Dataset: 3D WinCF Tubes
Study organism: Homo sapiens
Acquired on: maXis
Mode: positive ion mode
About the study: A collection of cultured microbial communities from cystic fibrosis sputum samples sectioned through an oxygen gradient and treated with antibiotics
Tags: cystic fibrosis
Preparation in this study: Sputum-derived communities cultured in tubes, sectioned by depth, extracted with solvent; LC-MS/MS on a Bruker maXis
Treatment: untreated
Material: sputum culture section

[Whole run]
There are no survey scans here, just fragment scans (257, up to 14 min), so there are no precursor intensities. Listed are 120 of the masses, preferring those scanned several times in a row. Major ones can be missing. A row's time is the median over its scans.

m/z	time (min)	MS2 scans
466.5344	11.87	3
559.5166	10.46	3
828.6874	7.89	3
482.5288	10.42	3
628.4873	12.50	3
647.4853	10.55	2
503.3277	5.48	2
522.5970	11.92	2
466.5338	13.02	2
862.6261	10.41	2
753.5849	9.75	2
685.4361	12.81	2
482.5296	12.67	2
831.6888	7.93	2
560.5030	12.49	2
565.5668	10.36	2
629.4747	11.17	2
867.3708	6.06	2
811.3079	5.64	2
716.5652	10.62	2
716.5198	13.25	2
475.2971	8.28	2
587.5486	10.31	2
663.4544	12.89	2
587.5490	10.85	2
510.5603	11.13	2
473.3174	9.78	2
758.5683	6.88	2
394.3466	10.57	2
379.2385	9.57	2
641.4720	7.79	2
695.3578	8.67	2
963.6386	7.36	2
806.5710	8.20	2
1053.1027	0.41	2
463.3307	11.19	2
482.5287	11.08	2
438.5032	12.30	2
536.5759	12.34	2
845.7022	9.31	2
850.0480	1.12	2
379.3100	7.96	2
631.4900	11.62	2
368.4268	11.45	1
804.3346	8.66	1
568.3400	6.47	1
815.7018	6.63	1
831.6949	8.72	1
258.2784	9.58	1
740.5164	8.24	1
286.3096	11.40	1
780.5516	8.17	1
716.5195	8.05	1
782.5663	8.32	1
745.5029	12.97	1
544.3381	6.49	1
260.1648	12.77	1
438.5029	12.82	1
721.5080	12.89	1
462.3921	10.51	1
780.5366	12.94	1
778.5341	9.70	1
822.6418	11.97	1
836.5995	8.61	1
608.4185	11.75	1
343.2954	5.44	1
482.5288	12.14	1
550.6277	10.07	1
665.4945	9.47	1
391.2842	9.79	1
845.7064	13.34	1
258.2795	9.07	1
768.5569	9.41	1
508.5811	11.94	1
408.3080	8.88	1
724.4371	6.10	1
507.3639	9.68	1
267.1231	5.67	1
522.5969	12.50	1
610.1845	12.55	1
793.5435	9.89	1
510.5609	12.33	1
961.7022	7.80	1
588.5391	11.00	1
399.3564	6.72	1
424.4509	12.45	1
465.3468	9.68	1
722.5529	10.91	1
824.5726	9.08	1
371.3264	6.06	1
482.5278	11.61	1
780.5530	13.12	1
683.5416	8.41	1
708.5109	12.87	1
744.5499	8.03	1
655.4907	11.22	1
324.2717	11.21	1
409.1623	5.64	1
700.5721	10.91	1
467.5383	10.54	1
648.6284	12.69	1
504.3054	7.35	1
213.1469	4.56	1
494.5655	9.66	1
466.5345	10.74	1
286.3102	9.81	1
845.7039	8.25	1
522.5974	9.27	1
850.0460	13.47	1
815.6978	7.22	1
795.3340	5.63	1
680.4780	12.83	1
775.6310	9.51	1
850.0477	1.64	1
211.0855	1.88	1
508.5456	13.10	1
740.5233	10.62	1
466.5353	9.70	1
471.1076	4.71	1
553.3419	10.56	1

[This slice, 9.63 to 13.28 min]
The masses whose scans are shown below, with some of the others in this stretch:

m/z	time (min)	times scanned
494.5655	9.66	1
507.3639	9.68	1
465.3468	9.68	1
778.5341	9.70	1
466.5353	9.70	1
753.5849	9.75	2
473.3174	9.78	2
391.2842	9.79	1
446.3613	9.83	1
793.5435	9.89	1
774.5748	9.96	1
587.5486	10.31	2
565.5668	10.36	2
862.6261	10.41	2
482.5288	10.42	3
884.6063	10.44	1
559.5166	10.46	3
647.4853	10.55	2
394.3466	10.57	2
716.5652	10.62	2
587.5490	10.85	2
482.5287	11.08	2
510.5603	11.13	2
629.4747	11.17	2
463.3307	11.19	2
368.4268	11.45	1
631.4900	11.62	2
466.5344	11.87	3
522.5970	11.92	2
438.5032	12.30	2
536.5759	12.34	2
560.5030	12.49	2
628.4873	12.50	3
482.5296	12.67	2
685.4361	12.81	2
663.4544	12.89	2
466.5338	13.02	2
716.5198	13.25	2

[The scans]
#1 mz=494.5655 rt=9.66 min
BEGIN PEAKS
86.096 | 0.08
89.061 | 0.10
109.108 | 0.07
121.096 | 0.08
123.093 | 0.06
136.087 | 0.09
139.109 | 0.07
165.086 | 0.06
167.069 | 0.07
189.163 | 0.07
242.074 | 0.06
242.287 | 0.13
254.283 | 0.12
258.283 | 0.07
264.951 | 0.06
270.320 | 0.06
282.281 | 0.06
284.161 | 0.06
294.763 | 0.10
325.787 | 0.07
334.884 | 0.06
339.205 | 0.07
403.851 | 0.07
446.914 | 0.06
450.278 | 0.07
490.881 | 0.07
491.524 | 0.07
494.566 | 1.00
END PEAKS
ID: Tentative composition C34H72N+. This scan alone may not settle the call.

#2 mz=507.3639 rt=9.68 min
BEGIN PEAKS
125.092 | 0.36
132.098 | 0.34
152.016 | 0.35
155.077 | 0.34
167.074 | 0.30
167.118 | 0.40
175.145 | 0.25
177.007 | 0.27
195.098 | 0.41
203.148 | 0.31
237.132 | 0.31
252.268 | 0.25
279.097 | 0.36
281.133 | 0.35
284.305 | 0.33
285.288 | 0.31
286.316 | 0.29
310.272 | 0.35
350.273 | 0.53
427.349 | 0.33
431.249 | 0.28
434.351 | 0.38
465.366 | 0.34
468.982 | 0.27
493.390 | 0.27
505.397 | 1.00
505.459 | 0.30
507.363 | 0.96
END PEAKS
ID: Tentative composition C28H52NaO6+. The call may need more than this one scan. Some main peaks are unassigned, so the spectrum may be mixed.

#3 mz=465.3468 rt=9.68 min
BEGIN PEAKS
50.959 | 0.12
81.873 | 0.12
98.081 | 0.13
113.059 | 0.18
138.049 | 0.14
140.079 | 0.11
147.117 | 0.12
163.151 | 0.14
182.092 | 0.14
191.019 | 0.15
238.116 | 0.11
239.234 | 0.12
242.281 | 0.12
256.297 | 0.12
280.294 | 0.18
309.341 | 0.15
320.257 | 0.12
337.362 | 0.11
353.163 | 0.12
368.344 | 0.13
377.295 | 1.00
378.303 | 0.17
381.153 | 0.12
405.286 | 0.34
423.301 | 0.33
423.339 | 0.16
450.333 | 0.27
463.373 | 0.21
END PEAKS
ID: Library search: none. Formula candidates: C30H45N2O2+, score 0.22. Mass differences fit C3H6 to 423.301. Low-mass fragments fit 147.117 C11H15+.

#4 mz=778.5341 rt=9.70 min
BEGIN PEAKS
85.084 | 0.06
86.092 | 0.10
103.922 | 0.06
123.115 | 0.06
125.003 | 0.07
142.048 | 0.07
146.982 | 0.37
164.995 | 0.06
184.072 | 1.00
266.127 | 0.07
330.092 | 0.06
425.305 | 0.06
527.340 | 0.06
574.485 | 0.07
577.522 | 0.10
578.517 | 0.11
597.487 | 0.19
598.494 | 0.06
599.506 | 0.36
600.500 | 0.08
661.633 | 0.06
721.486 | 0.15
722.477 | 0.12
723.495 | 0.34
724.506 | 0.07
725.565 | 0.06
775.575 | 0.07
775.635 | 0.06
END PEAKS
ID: Ion C44H77NO8P+, likely [M+H]+ of C44H76NO8P; structure open. Confidence 0.83. Class: Glycerophospholipids.
Fragment ions: 724.506 = C44H71NO5P+ (3 H2O lost); 723.495 = C41H72O8P+ (C3H5N lost); 722.477 = C40H69NO8P+ (C4H8 lost); 600.500 = C38H66NO4+ (C6H11O4P lost); 164.995 = C4H6O5P+

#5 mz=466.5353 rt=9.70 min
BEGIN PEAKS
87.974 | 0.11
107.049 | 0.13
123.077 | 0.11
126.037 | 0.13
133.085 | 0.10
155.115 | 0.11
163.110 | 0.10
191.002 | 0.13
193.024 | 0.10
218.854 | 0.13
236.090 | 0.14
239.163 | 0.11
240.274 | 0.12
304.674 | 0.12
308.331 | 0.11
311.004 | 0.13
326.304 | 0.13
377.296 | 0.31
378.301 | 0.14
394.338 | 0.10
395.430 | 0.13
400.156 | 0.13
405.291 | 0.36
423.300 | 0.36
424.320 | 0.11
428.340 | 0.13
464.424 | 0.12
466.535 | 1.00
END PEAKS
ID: Tentative composition C32H68N+. This scan alone may not settle the call. Some main peaks are unassigned, so the spectrum may be mixed.

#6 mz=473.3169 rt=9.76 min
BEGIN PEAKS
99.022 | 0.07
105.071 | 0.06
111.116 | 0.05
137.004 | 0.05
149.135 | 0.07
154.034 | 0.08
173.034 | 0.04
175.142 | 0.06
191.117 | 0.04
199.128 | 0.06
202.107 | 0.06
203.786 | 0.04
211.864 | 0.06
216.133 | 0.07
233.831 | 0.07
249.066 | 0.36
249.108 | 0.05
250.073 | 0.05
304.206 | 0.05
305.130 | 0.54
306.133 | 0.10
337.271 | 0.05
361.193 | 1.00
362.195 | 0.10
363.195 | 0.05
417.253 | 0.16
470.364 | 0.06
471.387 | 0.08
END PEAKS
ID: Ion C29H46O3P+, likely [M+H]+ of C29H45O3P; structure open. Confidence 0.89. Class: Benzene and substituted derivatives.
Structure candidates for C29H45O3P [M+H]+, most likely first: CC(C)(C)c1ccc(OP(C)(=O)Oc2ccc(C(C)(C)C)cc2C(C)(C)C)c(C(C)(C)C)c1: 25%; bis(2,4-ditert-butylphenyl) methyl phosphite, COP(Oc1ccc(C(C)(C)C)cc1C(C)(C)C)Oc1ccc(C(C)(C)C)cc1C(C)(C)C: 14%; Cc1cc(C(C)(C)C)c(OP(O)Oc2ccc(C(C)(C)C)cc2C(C)(C)C)c(C(C)(C)C)c1: 11%; other: 50%
Fragment ions: 417.253 = C25H38O3P+ (C4H8 lost); 361.193 = C21H30O3P+ (C8H16 lost); 305.130 = C17H22O3P+ (C12H24 lost); 249.066 = C13H14O3P+; 111.116 = C8H15+

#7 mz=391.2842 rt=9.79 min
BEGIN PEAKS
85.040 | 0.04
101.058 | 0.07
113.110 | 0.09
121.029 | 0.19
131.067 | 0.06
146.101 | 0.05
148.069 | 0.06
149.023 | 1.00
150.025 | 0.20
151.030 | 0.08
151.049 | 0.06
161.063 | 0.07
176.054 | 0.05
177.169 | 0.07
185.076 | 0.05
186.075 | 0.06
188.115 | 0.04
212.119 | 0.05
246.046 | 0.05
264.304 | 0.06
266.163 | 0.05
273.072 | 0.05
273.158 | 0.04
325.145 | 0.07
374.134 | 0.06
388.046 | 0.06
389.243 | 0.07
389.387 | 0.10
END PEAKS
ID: Ion C24H39O4+, likely [M+H]+ of C24H38O4; structure open. Confidence 0.93. Class: Benzene and substituted derivatives.
Structure candidates for C24H38O4 [M+H]+, most likely first: 2-hexadecoxycarbonylbenzoic acid, CCCCCCCCCCCCCCCCOC(=O)c1ccccc1C(=O)O: 6%; Dioctyl Phthalate, CCCCCCCCOC(=O)c1ccccc1C(=O)OCCCCCCCC: 4%; 2-O-decyl 1-O-hexyl benzene-1,2-dicarboxylate, CCCCCCCCCCOC(=O)c1ccccc1C(=O)OCCCCCC: 3%; other: 87%
Fragment ions: 149.023 = C8H5O3+; 121.029 = C7H5O2+; 101.058 = C5H9O2+

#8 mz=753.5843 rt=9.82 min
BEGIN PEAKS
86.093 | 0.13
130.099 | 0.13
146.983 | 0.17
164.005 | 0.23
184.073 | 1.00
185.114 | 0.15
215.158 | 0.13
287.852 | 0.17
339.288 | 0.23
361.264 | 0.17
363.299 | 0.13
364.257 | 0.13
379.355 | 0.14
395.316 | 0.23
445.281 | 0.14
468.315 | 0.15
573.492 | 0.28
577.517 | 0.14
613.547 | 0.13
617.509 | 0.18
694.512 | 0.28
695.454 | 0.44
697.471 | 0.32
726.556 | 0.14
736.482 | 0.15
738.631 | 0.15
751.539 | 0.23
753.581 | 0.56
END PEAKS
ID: Tentative composition C43H82N2O6P+. This scan alone may not settle the call.

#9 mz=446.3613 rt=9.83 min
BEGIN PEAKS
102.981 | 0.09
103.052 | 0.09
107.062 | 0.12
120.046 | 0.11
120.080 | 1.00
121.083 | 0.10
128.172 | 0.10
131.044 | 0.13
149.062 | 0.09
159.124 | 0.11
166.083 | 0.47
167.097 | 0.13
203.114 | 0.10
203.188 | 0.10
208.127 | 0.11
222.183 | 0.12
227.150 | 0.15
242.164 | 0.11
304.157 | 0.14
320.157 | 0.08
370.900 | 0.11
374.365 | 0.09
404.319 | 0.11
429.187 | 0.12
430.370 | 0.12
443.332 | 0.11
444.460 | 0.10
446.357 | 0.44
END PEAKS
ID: Ion C28H48NO3+, likely [M+H]+ of C28H47NO3; structure open.

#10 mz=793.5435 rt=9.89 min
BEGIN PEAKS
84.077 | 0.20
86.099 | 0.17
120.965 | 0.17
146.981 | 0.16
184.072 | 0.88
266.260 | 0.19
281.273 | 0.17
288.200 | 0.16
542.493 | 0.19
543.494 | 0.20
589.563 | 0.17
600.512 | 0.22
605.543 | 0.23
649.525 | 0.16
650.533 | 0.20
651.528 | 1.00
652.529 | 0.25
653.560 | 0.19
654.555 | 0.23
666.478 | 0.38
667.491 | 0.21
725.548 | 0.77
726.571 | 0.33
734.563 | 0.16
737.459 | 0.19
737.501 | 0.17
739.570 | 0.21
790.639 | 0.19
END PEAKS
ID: Tentative composition C44H78N2O8P+. This scan alone may not settle the call.

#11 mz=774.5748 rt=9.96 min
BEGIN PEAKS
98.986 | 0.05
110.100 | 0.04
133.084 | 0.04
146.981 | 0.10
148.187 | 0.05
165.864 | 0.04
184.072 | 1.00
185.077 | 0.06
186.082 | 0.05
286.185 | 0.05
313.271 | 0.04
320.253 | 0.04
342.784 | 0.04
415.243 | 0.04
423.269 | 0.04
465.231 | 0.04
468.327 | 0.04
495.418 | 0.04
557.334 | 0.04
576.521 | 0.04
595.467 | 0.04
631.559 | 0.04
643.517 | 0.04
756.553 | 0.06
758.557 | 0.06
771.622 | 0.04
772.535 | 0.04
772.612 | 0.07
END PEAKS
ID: Tentative composition C41H81N3O8P+. This ion alone may not settle the call. Confidence 0.51.
Fragment ions: 313.271 = C19H37O3+

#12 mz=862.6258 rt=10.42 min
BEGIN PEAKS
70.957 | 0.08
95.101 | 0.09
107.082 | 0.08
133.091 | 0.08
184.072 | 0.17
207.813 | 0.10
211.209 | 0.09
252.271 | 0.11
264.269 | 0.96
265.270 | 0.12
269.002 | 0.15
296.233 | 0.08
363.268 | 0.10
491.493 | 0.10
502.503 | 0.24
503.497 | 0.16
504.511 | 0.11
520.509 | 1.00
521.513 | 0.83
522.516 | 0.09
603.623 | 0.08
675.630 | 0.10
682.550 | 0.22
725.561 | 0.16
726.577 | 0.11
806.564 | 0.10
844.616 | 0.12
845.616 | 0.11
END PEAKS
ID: [M+H]+ of C46H87NO13. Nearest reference: Hex2Cer 18:1;O2/16:0; the fit is partial. (dihexosylceramide).
Fragment ions: 844.616 = C46H86NO12+ (H2O lost); 520.509 = C34H66NO2+; 504.511 = C34H66NO+; 264.269 = C18H34N+

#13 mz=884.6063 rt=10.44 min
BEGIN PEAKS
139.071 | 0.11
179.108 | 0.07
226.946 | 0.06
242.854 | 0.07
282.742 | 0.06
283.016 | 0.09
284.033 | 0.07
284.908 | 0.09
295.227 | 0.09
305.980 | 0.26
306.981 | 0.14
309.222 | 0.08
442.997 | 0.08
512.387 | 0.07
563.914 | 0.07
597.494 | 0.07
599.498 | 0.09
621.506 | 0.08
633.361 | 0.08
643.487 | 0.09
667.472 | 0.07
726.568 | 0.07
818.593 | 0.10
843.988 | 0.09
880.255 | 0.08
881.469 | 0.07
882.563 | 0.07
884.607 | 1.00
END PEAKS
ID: Comes out with scan 12, and together they fit one molecule, C46H87NO13, as [M+H]+ there and [M+Na]+ here. Probably Hex2Cer 34:1;O2, C46H87NO13, as [M+Na]+. This ion alone may not settle the call. Confidence 0.79.
Fragment ions: 884.607 = precursor; 643.487 = C38H68NaO6+; 599.498 = C37H68NaO4+; 512.387 = C27H55NNaO6+; 309.222 = C22H29O+; 295.227 = C18H31O3+

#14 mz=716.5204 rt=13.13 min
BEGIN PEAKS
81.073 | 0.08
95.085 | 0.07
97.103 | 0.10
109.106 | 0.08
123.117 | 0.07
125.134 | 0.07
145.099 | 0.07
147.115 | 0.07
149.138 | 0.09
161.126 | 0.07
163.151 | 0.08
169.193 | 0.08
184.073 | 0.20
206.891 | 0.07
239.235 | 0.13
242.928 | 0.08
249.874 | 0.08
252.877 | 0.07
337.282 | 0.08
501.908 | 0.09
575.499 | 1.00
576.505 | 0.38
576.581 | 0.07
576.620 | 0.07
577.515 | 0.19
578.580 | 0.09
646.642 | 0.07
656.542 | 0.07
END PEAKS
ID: Composition C39H75NO8P+; not identified further. Confidence 0.99. Class: Glycerophospholipids.
Fragment ions: 577.515 = C37H69O4+ (C2H6NO4P lost); 575.499 = C37H67O4+ (C2H8NO4P lost); 239.235 = C16H31O+; 123.117 = C9H15+; 95.085 = C7H11+

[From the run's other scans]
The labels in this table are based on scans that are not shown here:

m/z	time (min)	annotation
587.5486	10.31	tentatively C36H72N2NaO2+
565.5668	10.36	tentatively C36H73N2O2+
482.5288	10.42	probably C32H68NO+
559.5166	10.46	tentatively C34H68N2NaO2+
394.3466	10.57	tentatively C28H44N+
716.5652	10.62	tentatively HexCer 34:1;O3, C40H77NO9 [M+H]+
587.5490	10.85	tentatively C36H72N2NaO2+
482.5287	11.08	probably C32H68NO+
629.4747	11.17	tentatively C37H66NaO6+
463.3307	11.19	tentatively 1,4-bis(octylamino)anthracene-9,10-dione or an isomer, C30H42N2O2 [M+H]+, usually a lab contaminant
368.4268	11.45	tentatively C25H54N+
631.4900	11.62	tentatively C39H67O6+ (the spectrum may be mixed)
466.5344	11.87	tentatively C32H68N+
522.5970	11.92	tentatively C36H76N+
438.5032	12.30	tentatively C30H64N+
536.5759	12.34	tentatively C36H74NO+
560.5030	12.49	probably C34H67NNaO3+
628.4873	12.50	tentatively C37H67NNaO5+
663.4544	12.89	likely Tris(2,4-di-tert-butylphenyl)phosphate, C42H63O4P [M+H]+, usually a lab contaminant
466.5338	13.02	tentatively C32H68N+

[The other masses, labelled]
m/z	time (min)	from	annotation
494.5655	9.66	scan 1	tentatively C34H72N+
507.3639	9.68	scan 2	tentatively C28H52NaO6+ (the spectrum may be mixed)
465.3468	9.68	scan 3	unassigned
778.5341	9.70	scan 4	probably C44H76NO8P [M+H]+
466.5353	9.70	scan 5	tentatively C32H68N+ (the spectrum may be mixed)
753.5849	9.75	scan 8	tentatively C43H82N2O6P+
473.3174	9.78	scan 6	probably C29H45O3P [M+H]+
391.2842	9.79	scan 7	probably C24H38O4 [M+H]+
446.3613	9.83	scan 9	probably C28H47NO3 [M+H]+
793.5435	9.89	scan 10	tentatively C44H78N2O8P+
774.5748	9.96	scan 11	tentatively C41H81N3O8P+
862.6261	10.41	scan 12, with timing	probably [M+H]+ of the molecule that gives 884.6063 (likely Hex2Cer 34:1;O2)
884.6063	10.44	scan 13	likely Hex2Cer 34:1;O2, C46H87NO13 [M+Na]+
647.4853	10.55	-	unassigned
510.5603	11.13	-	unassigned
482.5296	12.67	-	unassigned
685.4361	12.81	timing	probably [M+Na]+ of the molecule that gives 663.4544 (likely Tris(2,4-di-tert-butylphenyl)phosphate), usually a lab contaminant
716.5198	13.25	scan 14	C39H75NO8P+

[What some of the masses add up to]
- At 10.44 min, 2 masses probably come from one molecule, likely Hex2Cer 34:1;O2 (C46H87NO13): 884.6063 [M+Na]+ and 862.6261 [M+H]+.
- At 12.89 min, 2 masses probably come from one molecule, likely Tris(2,4-di-tert-butylphenyl)phosphate (C42H63O4P), usually a lab contaminant: 663.4544 [M+H]+ and 685.4361 [M+Na]+.